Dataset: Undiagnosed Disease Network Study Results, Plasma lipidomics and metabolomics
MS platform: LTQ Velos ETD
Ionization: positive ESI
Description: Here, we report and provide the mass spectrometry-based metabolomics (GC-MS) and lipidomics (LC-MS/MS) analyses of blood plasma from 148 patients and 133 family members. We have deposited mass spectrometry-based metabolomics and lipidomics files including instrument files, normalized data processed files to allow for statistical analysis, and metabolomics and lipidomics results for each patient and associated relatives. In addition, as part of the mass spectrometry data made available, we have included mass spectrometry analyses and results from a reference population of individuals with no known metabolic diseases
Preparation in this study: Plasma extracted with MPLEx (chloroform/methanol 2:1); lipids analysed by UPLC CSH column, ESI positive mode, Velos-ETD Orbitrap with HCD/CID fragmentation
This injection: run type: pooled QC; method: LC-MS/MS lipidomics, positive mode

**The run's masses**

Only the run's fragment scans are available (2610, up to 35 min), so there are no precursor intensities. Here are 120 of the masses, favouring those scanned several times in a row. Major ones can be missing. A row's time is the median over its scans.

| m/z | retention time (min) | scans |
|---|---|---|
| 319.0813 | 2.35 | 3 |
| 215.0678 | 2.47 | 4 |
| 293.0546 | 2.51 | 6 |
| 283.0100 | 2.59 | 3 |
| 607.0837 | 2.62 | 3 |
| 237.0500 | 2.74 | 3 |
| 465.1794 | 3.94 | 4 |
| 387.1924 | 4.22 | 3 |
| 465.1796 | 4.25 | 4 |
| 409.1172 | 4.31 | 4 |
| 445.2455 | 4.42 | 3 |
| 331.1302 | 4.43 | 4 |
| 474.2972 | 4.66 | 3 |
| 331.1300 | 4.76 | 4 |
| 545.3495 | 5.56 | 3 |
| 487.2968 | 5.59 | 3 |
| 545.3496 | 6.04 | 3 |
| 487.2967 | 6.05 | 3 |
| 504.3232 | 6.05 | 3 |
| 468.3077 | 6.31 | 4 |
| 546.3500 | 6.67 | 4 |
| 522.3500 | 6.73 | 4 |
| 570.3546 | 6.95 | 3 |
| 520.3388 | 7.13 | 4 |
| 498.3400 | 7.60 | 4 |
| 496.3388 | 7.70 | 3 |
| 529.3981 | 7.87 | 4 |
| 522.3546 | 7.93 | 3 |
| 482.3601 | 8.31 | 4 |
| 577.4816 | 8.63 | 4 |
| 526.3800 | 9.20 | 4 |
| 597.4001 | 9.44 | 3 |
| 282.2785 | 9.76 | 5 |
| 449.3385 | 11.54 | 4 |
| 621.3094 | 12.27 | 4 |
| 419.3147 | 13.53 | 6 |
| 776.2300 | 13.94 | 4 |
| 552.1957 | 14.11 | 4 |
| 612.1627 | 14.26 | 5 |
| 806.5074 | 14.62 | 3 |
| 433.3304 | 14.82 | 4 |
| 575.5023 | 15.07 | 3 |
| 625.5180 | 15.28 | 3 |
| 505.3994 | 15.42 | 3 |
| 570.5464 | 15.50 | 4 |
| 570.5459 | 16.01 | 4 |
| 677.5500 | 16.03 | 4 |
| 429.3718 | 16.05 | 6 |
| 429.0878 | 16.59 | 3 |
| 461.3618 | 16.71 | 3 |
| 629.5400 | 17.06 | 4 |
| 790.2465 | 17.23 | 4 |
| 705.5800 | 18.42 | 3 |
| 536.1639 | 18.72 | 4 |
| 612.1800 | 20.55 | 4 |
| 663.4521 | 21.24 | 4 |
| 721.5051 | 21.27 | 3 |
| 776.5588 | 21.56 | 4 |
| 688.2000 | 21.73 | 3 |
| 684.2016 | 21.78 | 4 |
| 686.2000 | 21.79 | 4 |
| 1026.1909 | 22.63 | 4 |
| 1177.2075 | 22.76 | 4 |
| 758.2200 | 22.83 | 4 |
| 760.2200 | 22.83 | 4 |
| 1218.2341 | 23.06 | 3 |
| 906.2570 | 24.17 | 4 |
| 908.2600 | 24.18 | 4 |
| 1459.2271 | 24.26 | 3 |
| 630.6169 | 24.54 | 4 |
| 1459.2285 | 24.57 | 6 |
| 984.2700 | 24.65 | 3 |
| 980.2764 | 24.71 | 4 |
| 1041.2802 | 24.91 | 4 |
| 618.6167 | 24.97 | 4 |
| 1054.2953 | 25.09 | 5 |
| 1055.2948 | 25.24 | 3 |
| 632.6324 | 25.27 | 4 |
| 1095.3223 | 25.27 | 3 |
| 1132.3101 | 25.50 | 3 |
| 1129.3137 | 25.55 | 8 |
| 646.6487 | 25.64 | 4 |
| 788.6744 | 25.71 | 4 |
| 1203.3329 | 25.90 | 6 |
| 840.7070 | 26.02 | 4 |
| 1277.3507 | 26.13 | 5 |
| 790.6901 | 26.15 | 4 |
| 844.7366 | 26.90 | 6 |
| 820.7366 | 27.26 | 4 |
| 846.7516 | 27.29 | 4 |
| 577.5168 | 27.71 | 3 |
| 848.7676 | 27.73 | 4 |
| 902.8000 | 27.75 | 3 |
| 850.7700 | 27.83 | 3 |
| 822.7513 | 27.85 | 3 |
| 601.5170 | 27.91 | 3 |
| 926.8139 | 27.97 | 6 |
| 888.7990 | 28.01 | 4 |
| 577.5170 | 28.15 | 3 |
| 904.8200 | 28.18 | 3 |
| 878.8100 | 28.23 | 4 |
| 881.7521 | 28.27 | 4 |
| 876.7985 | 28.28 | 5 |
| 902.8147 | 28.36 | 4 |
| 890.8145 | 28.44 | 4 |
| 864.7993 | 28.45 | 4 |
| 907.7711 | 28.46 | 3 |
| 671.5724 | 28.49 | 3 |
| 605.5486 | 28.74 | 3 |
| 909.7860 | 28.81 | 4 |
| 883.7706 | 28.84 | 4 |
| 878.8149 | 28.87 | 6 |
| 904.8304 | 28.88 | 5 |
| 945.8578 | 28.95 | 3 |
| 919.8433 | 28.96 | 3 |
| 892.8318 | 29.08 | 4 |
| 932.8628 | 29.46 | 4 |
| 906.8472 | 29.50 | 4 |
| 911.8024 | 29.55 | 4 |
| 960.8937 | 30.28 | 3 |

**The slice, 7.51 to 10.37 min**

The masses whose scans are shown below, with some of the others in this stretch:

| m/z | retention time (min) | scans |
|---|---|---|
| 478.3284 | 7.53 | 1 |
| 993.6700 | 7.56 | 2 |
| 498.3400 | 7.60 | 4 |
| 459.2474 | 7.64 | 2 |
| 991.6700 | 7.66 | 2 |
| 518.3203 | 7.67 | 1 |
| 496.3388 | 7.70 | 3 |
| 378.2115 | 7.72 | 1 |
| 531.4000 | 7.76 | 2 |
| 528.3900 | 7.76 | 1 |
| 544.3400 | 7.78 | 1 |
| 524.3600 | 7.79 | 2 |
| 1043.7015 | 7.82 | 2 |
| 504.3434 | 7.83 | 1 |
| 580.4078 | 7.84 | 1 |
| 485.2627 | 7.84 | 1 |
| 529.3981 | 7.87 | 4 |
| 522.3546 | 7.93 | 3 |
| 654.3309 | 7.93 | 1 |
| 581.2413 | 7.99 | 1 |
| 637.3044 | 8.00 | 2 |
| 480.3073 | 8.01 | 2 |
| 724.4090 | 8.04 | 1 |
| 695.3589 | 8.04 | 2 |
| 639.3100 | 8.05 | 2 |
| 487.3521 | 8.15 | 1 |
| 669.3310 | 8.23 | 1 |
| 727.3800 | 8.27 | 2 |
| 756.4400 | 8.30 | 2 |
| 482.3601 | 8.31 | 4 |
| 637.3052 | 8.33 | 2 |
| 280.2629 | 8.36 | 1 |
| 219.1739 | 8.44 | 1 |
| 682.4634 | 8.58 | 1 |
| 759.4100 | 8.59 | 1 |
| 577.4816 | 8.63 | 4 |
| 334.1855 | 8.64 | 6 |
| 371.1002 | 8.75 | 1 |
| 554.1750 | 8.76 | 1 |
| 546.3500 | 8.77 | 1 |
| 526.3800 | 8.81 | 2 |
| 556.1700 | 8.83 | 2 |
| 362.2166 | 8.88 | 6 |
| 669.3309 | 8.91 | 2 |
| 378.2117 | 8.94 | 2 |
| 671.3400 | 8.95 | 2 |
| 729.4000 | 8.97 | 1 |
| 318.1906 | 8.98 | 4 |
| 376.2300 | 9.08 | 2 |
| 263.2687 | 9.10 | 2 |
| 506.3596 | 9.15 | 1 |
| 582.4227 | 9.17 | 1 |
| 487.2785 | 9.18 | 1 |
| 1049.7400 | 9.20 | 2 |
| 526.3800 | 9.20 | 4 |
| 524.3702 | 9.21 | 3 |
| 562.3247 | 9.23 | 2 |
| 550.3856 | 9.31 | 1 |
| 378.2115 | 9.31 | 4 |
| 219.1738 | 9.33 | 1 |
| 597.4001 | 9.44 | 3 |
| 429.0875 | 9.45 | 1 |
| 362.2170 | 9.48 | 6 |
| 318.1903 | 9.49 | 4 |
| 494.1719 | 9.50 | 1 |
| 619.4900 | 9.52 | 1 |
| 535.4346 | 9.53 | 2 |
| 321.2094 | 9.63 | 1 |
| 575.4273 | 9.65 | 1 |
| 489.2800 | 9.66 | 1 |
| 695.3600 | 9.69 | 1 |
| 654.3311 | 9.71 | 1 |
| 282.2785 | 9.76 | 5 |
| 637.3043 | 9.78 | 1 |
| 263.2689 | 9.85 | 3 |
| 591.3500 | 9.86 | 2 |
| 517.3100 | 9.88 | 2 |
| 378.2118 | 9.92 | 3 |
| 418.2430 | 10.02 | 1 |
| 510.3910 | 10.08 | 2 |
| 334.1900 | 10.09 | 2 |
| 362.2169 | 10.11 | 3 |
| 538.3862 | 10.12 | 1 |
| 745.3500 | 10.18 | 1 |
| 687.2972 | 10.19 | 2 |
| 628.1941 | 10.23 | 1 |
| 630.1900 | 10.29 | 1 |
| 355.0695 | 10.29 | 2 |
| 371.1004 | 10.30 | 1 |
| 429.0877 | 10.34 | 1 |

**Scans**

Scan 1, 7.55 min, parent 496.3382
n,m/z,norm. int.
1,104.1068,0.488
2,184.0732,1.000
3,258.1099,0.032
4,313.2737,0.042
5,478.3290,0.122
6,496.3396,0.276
[M+H]+ of LPC 16:0, C24H50NO7P (rule-based lipid annotation).
Peak assignments: 104.1068 C5H14NO+ | 184.0732 C5H15NO4P+ | 313.2737 C19H37O3+ | 478.3290 C24H49NO6P+ | 496.3396 precursor

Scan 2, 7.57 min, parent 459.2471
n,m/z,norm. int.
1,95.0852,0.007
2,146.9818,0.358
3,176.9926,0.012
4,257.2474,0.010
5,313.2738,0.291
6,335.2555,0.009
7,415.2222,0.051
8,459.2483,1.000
[M+Na]+ of C21H41O7P; a weak lead is C=COP(=O)(O)OCC(O)COC(=O)CCCCCCCCCCCCCCC or something close to it.
Chance of each structure for C21H41O7P [M+Na]+: C=COP(=O)(O)OCC(O)COC(=O)CCCCCCCCCCCCCCC (0.25) | CCCCCCCCCCCCCCCC(=O)OCC(O)COP1(=O)OCCO1 (in silico) (0.10) | not listed (0.65)
Peak assignments: 146.9818 C2H5NaO4P+ | 313.2738 C19H37O3+ | 459.2483 precursor

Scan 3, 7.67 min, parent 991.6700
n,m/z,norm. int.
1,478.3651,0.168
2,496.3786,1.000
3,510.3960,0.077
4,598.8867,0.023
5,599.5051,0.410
Comes out with scan 1, and the two masses fit one molecule, C24H50NO7P, as [M+H]+ there and [2M+H]+ here. So this ion is probably C48H101N2O14P2+.
Peak assignments: 478.3651 C25H53NO5P+ | 496.3786 C32H50NO3+

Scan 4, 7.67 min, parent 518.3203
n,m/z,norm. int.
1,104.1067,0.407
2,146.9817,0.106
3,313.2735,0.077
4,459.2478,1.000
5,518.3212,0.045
Elutes with scan 1, and together they fit one molecule, C24H50NO7P, as [M+H]+ there and [M+Na]+ here. Likely the lipid LPC 16:0 (C24H50NO7P, [M+Na]+).
Peak assignments: 104.1067 C5H14NO+ | 146.9817 C2H5NaO4P+ | 313.2735 C19H37O3+ | 459.2478 C21H41NaO7P+ | 518.3212 precursor

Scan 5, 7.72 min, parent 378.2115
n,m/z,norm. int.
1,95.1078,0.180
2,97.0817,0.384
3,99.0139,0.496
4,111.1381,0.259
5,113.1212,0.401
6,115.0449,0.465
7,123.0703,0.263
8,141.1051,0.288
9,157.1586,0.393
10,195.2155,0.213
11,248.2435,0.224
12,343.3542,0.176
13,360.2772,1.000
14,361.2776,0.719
Fragments with one fitting formula: 157.1586 C10H21O+. Formula: undetermined. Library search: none.

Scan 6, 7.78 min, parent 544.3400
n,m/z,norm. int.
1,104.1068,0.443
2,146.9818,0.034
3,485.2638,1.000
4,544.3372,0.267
Likely the lipid LPC 20:4 (C28H50NO7P, [M+H]+).
Peak assignments: 104.1068 C5H14NO+ | 485.2638 C25H42O7P+ | 544.3372 precursor

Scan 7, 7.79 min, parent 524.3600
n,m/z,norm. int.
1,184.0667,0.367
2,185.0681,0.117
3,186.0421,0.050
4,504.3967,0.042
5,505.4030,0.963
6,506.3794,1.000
Best ion formula, uncertain: C26H53NO7P+. The selected precursor is its M+2 isotope peak.

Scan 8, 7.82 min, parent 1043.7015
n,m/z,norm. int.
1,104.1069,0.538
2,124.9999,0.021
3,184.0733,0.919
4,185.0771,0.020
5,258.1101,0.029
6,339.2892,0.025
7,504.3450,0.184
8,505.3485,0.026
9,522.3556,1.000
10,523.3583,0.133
Ion formula C52H105N2O14P2+; adduct and structure open.
Peak assignments: 104.1069 C5H14NO+ | 184.0733 C5H15NO4P+

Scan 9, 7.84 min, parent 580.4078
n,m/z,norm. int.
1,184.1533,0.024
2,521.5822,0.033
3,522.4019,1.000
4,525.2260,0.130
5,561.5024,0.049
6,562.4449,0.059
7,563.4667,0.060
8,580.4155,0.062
Best ion formula, uncertain: C28H59N3O7P+. This scan alone may not settle the call.
Peak assignments: 522.4019 C26H57N3O5P+

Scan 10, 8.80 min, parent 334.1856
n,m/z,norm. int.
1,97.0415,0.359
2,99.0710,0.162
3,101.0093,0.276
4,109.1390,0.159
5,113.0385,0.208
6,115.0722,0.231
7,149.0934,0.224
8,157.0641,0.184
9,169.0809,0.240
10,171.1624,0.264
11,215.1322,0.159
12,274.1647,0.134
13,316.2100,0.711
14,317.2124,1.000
Ion formula C15H28NO7+; adduct and structure open. This scan alone may not settle the call.

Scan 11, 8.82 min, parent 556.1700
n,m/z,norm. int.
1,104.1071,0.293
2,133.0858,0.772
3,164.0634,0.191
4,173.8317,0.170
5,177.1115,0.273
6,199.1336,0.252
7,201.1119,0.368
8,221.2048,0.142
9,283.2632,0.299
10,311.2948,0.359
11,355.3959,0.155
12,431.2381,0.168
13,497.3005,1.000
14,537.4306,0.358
Fragments with one fitting formula: 133.0858 C6H13O3+, 104.1071 C5H14NO+. Formula: undetermined. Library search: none.

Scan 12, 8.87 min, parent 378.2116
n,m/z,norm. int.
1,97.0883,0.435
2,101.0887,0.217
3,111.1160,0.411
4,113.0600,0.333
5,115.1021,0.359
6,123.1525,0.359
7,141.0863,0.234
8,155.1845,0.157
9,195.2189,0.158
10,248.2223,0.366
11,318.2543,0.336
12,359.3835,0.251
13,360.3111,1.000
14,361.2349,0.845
Fragments with one fitting formula: 113.0600 C6H9O2+, 111.1160 C8H15+. Formula: undetermined. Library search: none.

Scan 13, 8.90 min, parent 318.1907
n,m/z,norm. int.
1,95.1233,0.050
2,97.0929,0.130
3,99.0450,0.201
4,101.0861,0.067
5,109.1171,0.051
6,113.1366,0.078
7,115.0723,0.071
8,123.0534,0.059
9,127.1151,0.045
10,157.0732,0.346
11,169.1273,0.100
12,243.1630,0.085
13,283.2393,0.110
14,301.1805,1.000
Ion formula C15H28NO6+; adduct and structure open. This scan alone may not settle the call. Some main peaks are unassigned, so the spectrum may be mixed.

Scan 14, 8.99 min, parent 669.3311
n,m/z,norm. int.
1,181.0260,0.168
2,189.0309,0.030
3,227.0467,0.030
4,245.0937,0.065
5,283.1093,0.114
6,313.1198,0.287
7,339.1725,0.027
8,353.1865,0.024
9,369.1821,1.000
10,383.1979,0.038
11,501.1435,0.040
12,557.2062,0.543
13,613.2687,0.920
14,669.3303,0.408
Losses from the precursor: C4H8 to 613.2687. Candidate ion formulas, none certain: C41H46N2NaO5+, score 0.09. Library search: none.

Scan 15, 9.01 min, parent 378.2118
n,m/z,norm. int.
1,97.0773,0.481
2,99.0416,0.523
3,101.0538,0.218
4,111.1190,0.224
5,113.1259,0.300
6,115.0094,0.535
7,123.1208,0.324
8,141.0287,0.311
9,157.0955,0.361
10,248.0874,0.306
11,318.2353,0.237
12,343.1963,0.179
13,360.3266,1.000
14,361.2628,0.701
Fragments with one fitting formula: 141.0287 C5H5N2O3+. Formula: undetermined. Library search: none.

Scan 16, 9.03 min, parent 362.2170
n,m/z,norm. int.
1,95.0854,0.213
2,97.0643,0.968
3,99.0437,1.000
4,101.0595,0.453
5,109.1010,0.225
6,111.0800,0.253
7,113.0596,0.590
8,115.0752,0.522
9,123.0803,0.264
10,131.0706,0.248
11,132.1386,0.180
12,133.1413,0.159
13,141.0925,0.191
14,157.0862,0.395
Ion C17H32NO7+, likely [M+NH4]+ of C17H28O7; structure open.
Peak assignments: 95.0854 C7H11+ | 97.0643 C6H9O+ | 99.0437 C5H7O2+ | 101.0595 C5H9O2+ | 109.1010 C8H13+ | 111.0800 C7H11O+ | 113.0596 C6H9O2+ | 115.0752 C6H11O2+ | 123.0803 C8H11O+ | 131.0706 C6H11O3+ | 157.0862 C8H13O3+

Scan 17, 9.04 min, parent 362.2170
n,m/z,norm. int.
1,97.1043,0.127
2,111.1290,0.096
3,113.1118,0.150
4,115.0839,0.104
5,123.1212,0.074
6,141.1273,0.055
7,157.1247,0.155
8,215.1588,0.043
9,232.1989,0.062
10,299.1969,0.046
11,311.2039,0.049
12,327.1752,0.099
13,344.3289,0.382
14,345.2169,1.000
Ion formula C17H32NO7+; adduct and structure open. This scan alone may not settle the call.

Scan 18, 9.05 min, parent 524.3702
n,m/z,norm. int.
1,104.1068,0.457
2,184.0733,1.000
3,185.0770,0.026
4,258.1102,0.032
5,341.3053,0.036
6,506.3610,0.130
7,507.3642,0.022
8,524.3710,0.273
Lipid: LPC 18:0 (C26H54NO7P, [M+H]+). The spectrum gives chain length, not branching or attachment site.
Peak assignments: 104.1068 C5H14NO+ | 184.0733 C5H15NO4P+ | 506.3610 C26H53NO6P+ | 524.3710 precursor

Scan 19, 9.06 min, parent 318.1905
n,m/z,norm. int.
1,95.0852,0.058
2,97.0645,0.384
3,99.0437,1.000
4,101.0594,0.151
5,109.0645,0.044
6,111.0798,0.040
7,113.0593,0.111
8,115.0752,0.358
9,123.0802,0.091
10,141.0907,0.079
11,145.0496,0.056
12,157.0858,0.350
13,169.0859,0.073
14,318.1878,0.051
Ion C15H28NO6+, likely [M+NH4]+ of C15H24O6; structure open.
Chance of each structure for C15H24O6 [M+NH4]+: CC=COC1C(C2COC(C)(C)O2)OC2OC(C)(C)OC21 (0.11) | not listed (0.89)
Peak assignments: 95.0852 C7H11+ | 97.0645 C6H9O+ | 99.0437 C5H7O2+ | 101.0594 C5H9O2+ | 109.0645 C7H9O+ | 113.0593 C6H9O2+ | 115.0752 C6H11O2+ | 123.0802 C8H11O+ | 141.0907 C8H13O2+ | 145.0496 C6H9O4+ | 157.0858 C8H13O3+ | 169.0859 C9H13O3+ | 318.1878 precursor

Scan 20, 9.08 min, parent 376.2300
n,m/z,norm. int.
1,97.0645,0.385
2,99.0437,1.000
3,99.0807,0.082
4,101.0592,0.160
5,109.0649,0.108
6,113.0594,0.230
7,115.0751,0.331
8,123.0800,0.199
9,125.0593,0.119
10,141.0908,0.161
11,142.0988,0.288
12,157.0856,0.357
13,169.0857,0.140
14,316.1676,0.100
Candidate ion formulas, none certain: C16H35NNaO7+, score 0.82. If right, neutral C16H35NO7, [M+Na]+. Under C16H35NNaO7+: assigned ions: 169.0857 C9H13O3+, 157.0856 C8H13O3+, 141.0908 C8H13O2+, 125.0593 C7H9O2+, 123.0800 C8H11O+, 115.0751 C6H11O2+, 113.0594 C6H9O2+, 109.0649 C7H9O+, 101.0592 C5H9O2+, 99.0807 C6H11O+, 99.0437 C5H7O2+, 97.0645 C6H9O+. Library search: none.

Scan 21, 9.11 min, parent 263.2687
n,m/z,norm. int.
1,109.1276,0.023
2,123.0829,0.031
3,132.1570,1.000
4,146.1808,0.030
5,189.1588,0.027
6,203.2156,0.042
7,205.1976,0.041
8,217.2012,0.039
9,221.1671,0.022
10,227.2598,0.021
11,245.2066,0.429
Best ion formula, uncertain: C14H35N2O2+. This scan alone may not settle the call. Some main peaks are unassigned, so the spectrum may be mixed.

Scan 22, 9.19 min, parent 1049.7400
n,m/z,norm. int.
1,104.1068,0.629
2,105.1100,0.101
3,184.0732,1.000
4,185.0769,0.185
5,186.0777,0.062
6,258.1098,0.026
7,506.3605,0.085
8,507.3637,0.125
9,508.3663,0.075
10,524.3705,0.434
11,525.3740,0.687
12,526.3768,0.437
Best ion formula, uncertain: C52H109N2O14P2+. The selected precursor is its M+2 isotope peak.

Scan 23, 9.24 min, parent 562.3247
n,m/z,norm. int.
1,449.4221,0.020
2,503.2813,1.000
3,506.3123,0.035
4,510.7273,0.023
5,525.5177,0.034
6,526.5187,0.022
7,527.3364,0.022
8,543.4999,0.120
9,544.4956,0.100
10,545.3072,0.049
Elutes with scan 18, and together they fit one molecule, C26H54NO7P, as [M+H]+ there and [M+K]+ here. The ion is then C26H54KNO7P+.

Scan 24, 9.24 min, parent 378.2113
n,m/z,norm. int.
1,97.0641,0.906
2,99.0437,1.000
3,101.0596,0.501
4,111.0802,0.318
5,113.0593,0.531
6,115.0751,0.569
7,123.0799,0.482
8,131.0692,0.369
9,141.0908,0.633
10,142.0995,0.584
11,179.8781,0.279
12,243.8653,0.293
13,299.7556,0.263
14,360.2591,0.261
Best ion formula, uncertain: C17H32NO8+. This spectrum alone may not be enough to confirm it.
Peak assignments: 97.0641 C6H9O+ | 99.0437 C5H7O2+ | 101.0596 C5H9O2+ | 111.0802 C7H11O+ | 113.0593 C6H9O2+ | 115.0751 C6H11O2+ | 123.0799 C8H11O+ | 131.0692 C6H11O3+ | 141.0908 C8H13O2+

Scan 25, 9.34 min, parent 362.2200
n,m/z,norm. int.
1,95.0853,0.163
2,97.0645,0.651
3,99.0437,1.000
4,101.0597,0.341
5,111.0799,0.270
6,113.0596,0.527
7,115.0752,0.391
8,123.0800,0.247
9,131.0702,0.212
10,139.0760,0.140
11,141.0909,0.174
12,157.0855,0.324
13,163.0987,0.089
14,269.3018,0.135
Fragments with one fitting formula: 141.0909 C8H13O2+, 131.0702 C6H11O3+, 115.0752 C6H11O2+, 113.0596 C6H9O2+, 101.0597 C5H9O2+, 99.0437 C5H7O2+, 97.0645 C6H9O+, 95.0853 C7H11+. Formula: undetermined. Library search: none.

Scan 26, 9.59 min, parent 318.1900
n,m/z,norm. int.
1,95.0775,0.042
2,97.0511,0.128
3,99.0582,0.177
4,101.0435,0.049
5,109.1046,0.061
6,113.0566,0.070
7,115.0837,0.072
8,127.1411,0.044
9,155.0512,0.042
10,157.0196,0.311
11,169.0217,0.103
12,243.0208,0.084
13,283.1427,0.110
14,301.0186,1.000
Ion formula C15H28NO6+; adduct and structure open. This scan alone may not settle the call. Some main peaks are unassigned, so the spectrum may be mixed.

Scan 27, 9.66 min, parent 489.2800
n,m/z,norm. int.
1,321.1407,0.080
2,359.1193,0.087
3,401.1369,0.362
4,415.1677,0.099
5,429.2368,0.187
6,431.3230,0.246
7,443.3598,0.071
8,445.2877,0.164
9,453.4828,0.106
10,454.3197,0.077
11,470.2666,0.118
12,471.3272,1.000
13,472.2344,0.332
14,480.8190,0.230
Best ion formula, uncertain: C26H42NaO7+. This scan alone may not settle the call.

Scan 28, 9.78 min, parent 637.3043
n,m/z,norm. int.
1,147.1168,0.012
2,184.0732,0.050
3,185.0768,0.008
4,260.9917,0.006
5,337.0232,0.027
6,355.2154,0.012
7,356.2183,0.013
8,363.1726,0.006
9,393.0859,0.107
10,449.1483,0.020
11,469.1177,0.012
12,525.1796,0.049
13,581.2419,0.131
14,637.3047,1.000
Losses from the precursor: C4H8 to 581.2419. Fragments with one fitting formula: 147.1168 C11H15+. Formula: undetermined. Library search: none.

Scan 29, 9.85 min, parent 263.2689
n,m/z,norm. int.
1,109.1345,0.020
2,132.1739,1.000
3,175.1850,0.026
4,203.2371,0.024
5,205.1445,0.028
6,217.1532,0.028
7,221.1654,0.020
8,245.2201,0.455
Best ion formula, uncertain: C14H35N2O2+. This scan alone may not settle the call. Some main peaks are unassigned, so the spectrum may be mixed.

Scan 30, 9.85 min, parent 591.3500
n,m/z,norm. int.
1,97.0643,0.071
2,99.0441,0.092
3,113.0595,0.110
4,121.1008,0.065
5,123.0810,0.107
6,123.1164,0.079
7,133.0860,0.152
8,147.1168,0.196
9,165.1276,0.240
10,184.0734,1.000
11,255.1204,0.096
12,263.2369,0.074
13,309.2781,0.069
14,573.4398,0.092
Fragments with one fitting formula: 165.1276 C11H17O+, 147.1168 C11H15+, 133.0860 C6H13O3+, 123.1164 C9H15+, 123.0810 C8H11O+, 121.1008 C9H13+, 113.0595 C6H9O2+, 99.0441 C5H7O2+. Candidate ion formulas, none certain: C31H52NaO9+, score 0.13. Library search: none.

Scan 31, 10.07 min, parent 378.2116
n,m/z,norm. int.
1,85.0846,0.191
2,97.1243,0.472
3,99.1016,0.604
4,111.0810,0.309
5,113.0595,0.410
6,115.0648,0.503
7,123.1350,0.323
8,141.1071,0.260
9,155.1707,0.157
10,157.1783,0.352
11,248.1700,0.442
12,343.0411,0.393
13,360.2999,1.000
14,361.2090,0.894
Best ion formula, uncertain: C17H32NO8+. This scan alone may not settle the call.

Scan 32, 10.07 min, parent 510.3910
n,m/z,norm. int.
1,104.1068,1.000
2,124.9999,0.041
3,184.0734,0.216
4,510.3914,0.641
Likely the lipid LPC O-18:0 (C26H56NO6P, [M+H]+).
Peak assignments: 104.1068 C5H14NO+ | 124.9999 C2H6O4P+ | 184.0734 C5H15NO4P+ | 510.3914 precursor

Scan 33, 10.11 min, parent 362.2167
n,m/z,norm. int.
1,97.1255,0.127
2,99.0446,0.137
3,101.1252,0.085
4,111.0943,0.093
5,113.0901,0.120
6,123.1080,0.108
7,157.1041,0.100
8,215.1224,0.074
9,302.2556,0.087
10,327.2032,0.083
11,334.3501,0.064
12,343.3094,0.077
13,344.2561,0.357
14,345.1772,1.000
Ion formula C17H32NO7+; adduct and structure open. This scan alone may not settle the call.

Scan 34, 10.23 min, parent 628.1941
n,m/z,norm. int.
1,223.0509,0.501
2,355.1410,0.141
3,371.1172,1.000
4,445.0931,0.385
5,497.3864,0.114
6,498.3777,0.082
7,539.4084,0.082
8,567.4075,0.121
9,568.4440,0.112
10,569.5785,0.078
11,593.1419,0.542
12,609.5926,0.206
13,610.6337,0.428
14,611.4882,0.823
Reads as siloxane background ion. This scan alone may not settle the call.

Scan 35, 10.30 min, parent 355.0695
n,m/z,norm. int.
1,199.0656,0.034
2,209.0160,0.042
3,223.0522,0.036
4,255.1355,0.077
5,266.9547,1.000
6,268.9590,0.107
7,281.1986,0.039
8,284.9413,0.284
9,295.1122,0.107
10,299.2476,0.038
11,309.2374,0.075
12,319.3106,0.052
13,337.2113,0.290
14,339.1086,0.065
Reads as siloxane background ion. This scan alone may not settle the call.

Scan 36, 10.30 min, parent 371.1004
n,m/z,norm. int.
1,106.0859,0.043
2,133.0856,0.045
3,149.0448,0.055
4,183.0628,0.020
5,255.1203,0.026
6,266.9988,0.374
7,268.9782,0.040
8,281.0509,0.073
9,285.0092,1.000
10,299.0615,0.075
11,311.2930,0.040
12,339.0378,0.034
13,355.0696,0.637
Reads as siloxane background ion. This scan alone may not settle the call.

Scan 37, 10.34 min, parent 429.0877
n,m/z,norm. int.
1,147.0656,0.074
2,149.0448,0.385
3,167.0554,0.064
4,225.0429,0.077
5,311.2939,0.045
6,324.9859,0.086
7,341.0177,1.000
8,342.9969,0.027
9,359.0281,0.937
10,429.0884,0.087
Reads as siloxane background ion.

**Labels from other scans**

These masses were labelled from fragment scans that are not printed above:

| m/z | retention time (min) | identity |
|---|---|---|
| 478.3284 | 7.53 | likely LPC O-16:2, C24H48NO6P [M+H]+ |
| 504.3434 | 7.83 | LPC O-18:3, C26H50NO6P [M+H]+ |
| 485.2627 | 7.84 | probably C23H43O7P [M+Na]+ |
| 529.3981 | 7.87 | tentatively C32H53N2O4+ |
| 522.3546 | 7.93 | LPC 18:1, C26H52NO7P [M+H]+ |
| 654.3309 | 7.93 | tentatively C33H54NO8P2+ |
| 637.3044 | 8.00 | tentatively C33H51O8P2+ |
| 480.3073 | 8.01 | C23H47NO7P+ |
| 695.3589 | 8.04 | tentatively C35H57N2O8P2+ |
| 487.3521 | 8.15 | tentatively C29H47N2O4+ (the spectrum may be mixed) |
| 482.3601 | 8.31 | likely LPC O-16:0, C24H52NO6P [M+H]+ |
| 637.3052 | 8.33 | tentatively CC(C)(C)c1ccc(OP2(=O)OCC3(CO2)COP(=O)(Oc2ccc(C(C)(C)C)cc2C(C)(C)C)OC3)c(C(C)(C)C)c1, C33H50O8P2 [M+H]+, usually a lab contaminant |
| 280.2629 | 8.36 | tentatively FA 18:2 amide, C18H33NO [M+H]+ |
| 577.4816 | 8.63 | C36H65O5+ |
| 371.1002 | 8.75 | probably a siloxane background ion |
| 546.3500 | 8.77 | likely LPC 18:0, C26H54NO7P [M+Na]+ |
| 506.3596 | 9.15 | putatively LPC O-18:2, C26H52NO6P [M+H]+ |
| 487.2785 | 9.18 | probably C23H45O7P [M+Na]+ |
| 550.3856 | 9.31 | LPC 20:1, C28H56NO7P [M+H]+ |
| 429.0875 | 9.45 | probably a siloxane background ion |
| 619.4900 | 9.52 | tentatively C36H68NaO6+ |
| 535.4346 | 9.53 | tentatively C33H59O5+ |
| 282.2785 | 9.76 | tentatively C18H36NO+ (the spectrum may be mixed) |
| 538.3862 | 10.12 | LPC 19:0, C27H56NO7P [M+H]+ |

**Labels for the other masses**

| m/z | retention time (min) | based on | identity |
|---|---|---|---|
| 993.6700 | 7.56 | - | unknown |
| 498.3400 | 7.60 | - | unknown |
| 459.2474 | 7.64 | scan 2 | tentatively C=COP(=O)(O)OCC(O)COC(=O)CCCCCCCCCCCCCCC or an isomer, C21H41O7P [M+Na]+ |
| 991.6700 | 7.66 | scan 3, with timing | probably [2M+H]+ of the molecule that gives 496.3388 (LPC 16:0) |
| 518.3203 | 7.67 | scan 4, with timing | probably [M+Na]+ of the molecule that gives 496.3388 (LPC 16:0) |
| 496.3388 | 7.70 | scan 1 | LPC 16:0, C24H50NO7P [M+H]+ |
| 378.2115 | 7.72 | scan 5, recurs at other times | unknown (perhaps background, or a peak's tail) |
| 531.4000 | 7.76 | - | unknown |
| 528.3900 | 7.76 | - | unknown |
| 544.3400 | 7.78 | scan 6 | likely LPC 20:4, C28H50NO7P [M+H]+ |
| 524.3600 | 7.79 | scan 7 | perhaps an isotope peak of C26H53NO7P+ |
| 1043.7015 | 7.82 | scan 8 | C52H105N2O14P2+ |
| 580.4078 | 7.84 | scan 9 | tentatively C28H59N3O7P+ |
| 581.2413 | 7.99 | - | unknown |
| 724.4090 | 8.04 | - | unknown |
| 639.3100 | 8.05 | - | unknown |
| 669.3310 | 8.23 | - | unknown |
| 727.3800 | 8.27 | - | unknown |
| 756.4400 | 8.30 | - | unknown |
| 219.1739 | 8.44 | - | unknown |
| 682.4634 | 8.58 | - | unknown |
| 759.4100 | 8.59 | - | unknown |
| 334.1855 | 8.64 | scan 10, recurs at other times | probably C15H28NO7+ (perhaps background, or a peak's tail) |
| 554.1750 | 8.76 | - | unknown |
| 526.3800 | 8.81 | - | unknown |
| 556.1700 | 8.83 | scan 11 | unknown |
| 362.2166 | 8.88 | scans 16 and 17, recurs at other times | probably C17H28O7 [M+NH4]+ (perhaps background, or a peak's tail) |
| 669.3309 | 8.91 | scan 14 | unknown |
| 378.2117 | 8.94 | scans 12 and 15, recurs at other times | unknown (perhaps background, or a peak's tail) |
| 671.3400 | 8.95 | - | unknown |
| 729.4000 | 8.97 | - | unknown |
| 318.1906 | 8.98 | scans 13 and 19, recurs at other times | probably C15H24O6 [M+NH4]+ (perhaps background, or a peak's tail) |
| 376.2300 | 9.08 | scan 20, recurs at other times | unknown (perhaps background, or a peak's tail) |
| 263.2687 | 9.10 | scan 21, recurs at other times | tentatively C14H35N2O2+ (the spectrum may be mixed) (perhaps background, or a peak's tail) |
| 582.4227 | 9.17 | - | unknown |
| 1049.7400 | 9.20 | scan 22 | perhaps an isotope peak of C52H109N2O14P2+ |
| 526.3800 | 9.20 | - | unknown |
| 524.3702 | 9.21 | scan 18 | LPC 18:0, C26H54NO7P [M+H]+ |
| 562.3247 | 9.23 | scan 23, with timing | probably [M+K]+ of the molecule that gives 524.3702 (LPC 18:0) |
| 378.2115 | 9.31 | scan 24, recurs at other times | tentatively C17H32NO8+ (perhaps background, or a peak's tail) |
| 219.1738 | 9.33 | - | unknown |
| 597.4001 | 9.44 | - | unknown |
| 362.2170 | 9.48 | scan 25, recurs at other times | unknown (perhaps background, or a peak's tail) |
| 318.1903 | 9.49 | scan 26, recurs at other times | probably C15H28NO6+ (the spectrum may be mixed) (perhaps background, or a peak's tail) |
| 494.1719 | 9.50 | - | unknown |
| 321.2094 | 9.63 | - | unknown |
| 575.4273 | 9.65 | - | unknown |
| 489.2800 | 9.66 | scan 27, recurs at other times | tentatively C26H42NaO7+ (perhaps background, or a peak's tail) |
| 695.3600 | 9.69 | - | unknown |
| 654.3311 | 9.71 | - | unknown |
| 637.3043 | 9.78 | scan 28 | unknown |
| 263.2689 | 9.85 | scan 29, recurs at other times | tentatively C14H35N2O2+ (the spectrum may be mixed) (perhaps background, or a peak's tail) |
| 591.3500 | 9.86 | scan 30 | unknown |
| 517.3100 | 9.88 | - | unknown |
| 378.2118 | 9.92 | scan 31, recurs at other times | tentatively C17H32NO8+ (perhaps background, or a peak's tail) |
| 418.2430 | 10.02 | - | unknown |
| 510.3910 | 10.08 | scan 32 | likely LPC O-18:0, C26H56NO6P [M+H]+ |
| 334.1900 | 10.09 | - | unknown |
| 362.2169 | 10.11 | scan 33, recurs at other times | probably C17H32NO7+ (perhaps background, or a peak's tail) |
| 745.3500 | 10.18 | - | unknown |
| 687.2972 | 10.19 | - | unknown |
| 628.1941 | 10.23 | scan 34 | probably a siloxane background ion |
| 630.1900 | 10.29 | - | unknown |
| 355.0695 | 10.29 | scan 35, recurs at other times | probably a siloxane background ion (perhaps background, or a peak's tail) |
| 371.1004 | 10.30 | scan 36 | probably a siloxane background ion |
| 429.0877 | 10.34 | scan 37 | probably a siloxane background ion |

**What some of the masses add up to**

- At 7.70 min, 3 masses probably come from one molecule, LPC 16:0 (C24H50NO7P): 496.3388 [M+H]+, 518.3203 [M+Na]+ and 991.6700 [2M+H]+.
- At 9.21 min, 2 masses probably come from one molecule, LPC 18:0 (C26H54NO7P): 524.3702 [M+H]+ and 562.3247 [M+K]+.